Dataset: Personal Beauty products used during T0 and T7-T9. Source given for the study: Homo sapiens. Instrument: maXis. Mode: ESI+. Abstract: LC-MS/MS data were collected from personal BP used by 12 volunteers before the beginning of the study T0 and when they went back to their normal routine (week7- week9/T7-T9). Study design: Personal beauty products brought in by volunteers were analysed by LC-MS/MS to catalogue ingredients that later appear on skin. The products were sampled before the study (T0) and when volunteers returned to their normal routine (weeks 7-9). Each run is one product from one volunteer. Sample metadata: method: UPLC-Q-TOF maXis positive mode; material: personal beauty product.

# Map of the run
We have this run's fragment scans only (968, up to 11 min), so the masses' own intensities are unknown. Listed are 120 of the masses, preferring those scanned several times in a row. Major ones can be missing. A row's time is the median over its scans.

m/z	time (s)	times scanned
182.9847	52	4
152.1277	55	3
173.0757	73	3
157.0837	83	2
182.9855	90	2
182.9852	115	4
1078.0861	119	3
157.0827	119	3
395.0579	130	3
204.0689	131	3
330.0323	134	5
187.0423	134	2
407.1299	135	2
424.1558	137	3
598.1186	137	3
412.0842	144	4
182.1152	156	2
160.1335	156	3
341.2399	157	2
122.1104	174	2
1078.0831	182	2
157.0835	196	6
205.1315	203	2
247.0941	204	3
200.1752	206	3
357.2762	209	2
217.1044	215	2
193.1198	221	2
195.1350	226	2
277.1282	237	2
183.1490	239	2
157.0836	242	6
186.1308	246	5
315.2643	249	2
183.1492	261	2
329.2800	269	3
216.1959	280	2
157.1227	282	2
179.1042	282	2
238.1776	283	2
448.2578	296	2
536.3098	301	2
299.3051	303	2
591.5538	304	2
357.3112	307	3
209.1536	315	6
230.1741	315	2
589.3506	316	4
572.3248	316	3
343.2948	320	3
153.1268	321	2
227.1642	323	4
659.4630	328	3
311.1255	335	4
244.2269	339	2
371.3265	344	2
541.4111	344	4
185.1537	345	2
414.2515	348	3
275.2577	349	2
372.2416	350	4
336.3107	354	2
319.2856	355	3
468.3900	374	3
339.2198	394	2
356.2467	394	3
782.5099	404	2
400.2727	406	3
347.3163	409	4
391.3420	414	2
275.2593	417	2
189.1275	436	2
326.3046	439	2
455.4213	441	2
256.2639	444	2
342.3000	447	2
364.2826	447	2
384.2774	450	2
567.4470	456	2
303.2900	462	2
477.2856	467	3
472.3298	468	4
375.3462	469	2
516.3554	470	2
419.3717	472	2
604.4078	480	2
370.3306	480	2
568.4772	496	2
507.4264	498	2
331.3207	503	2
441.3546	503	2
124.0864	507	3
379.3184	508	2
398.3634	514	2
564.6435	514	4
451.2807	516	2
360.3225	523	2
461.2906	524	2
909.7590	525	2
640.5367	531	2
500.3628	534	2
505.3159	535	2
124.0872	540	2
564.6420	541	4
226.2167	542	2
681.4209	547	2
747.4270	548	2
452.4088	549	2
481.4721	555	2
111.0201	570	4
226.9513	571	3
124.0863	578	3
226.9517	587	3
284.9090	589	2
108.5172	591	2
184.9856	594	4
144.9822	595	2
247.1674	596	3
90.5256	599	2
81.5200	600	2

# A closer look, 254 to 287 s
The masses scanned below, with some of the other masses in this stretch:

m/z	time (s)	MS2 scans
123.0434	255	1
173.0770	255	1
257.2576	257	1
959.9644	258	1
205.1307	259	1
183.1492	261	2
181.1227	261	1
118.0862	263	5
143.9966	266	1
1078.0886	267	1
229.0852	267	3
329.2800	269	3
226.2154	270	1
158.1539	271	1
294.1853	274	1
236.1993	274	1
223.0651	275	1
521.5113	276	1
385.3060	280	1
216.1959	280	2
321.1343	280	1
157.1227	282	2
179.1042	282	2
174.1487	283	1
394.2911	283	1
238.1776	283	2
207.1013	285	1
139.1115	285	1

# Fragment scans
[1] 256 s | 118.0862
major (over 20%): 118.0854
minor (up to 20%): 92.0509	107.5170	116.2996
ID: Best ion formula, uncertain: C5H12NO2+. A better scan would help confirm this.

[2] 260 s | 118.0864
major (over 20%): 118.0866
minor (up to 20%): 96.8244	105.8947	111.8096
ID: Best ion formula, uncertain: C5H12NO2+. A better scan would help confirm this.

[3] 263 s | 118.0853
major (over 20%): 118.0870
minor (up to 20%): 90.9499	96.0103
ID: Best ion formula, uncertain: C5H12NO2+.

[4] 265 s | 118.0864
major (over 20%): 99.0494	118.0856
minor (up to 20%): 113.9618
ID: Best ion formula, uncertain: C5H12NO2+. A better scan would help confirm this.

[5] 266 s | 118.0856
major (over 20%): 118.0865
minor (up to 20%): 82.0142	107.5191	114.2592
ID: Best ion formula, uncertain: C5H12NO2+. A better scan would help confirm this.

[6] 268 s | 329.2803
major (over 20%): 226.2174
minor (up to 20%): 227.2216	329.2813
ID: Composition C18H37N2O3+; not identified further. A better scan would help confirm this. Confidence 0.97.
Peaks:
- m/z 226.2174 C14H28NO+ (C4H9NO2 lost)
- m/z 329.2813 C18H37N2O3+ (precursor)

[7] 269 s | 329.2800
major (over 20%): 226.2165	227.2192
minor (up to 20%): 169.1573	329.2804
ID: Formula candidates: C18H37N2O3+, score 0.24. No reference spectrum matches.

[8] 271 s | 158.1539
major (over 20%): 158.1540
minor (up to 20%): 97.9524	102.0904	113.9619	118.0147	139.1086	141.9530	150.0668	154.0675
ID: Best ion formula, uncertain: C9H20NO+.

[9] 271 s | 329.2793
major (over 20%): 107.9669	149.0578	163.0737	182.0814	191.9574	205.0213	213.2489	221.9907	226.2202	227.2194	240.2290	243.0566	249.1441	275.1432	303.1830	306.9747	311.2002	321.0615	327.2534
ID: Composition C18H37N2O3+; not identified further. A better scan would help confirm this. Much of the strong signal is not assigned to this ion.

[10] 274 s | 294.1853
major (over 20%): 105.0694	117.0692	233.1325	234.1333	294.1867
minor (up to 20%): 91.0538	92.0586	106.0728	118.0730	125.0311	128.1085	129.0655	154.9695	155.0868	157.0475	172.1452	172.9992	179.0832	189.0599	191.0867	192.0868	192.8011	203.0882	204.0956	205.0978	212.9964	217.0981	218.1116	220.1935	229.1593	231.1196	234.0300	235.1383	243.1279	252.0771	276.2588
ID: Best ion formula, uncertain: C20H24NO+. A better scan would help confirm this. Confidence 0.75.
Peaks:
- m/z 91.0538 C7H7+
- m/z 105.0694 C8H9+ (C12H15NO lost)
- m/z 117.0692 C9H9+ (C11H15NO lost)
- m/z 155.0868 C12H11+ (C8H13NO lost)
- m/z 191.0867 C15H11+ (C5H13NO lost)
- m/z 229.1593 C16H21O+ (C4H3N lost)
- m/z 233.1325 C18H17+ (C2H7NO lost)
- m/z 294.1867 C20H24NO+ (precursor)

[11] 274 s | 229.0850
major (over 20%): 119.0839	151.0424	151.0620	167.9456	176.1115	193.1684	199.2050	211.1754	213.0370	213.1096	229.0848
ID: Best ion formula, uncertain: C14H13O3+. A better scan would help confirm this. Much of the strong signal is not assigned to this ion.

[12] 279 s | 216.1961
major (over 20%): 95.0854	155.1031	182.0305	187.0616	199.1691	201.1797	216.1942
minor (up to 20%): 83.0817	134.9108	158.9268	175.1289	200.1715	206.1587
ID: Best ion formula, uncertain: C12H26NO2+.

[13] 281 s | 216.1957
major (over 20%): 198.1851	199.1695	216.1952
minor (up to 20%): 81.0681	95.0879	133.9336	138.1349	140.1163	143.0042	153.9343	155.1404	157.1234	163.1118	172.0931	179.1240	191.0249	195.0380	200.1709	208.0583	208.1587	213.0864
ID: [M+H]+ of C12H25NO2, probably NAE 10:0, CCCCCCCCCC(=O)NCCO.

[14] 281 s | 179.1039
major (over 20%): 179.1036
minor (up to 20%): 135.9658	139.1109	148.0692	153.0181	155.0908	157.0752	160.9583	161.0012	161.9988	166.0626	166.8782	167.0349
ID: Composition C9H16NaO2+; not identified further. Another ion of the same compound would help confirm this.

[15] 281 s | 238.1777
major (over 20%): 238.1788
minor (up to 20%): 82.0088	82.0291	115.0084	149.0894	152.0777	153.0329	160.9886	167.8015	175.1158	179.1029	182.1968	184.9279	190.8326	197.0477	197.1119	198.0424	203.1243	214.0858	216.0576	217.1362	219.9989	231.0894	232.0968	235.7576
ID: Comes out with scan 13, and together they fit one molecule, C12H25NO2, as [M+H]+ there and [M+Na]+ here. That would make the ion C12H25NNaO2+.

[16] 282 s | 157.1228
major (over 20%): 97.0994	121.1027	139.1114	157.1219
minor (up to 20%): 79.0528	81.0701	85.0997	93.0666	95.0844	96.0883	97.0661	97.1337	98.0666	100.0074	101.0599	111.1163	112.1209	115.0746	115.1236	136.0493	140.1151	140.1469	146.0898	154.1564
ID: Likely formula C9H16O2 ([M+H]+, ion C9H17O2+). A better scan would help confirm this. Confidence 0.78.
Peaks:
- m/z 79.0528 C6H7+
- m/z 81.0701 C6H9+ (C3H8O2 lost)
- m/z 85.0997 C6H13+ (C3H4O2 lost)
- m/z 95.0844 C7H11+ (C2H6O2 lost)
- m/z 97.0661 C6H9O+ (C3H8O lost)
- m/z 101.0599 C5H9O2+ (C4H8 lost)
- m/z 111.1163 C8H15+ (CH2O2 lost)
- m/z 115.0746 C6H11O2+ (C3H6 lost)
- m/z 139.1114 C9H15O+ (H2O lost)
- m/z 157.1219 C9H17O2+ (precursor)

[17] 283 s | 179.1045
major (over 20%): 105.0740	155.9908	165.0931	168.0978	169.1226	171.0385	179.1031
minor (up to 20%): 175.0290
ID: Elutes with scan 16, and the two masses fit one molecule, C9H16O2, as [M+H]+ there and [M+Na]+ here. That would make the ion C9H16NaO2+.

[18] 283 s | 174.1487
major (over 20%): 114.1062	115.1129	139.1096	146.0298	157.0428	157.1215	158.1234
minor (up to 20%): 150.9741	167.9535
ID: Elutes with scan 16, and together they fit one molecule, C9H16O2, as [M+H]+ there and [M+NH4]+ here. The ion is then C9H20NO2+.

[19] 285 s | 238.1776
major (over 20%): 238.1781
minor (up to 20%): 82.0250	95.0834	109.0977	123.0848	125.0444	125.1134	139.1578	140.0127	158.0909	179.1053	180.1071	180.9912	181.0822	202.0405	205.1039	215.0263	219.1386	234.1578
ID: Comes out with scan 13, and together they fit one molecule, C12H25NO2, as [M+H]+ there and [M+Na]+ here. The ion is then C12H25NNaO2+.

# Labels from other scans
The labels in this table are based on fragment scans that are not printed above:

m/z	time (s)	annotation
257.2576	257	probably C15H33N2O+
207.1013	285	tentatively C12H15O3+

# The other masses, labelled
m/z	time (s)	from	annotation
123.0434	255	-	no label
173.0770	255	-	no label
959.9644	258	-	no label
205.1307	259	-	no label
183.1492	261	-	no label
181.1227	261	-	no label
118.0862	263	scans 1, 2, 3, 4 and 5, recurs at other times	tentatively C5H12NO2+ (perhaps background, or a peak's tail)
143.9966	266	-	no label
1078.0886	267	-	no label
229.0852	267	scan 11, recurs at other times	tentatively C14H13O3+ (the spectrum may be mixed) (perhaps background, or a peak's tail)
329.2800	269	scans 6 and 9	probably C18H37N2O3+
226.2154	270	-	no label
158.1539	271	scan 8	tentatively C9H20NO+
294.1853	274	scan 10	tentatively C20H24NO+
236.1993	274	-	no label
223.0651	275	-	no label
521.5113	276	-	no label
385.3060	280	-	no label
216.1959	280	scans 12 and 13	likely NAE 10:0, C12H25NO2 [M+H]+
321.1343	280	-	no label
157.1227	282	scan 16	probably C9H16O2 [M+H]+
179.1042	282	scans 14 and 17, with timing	probably [M+Na]+ of the molecule that gives 157.1227 (C9H16O2)
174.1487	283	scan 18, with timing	probably [M+NH4]+ of the molecule that gives 157.1227 (C9H16O2)
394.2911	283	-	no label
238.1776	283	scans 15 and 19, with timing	probably [M+Na]+ of the molecule that gives 216.1959 (likely NAE 10:0)
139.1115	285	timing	probably [M+H-H2O]+ of the molecule that gives 157.1227 (C9H16O2)

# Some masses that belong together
- At 280 s, 2 masses probably come from one molecule, likely NAE 10:0 (C12H25NO2): 216.1959 [M+H]+ and 238.1776 [M+Na]+.
- At 282 s, 4 masses probably come from one molecule, C9H16O2: 157.1227 [M+H]+, 179.1042 [M+Na]+, 174.1487 [M+NH4]+ and 139.1115 [M+H-H2O]+.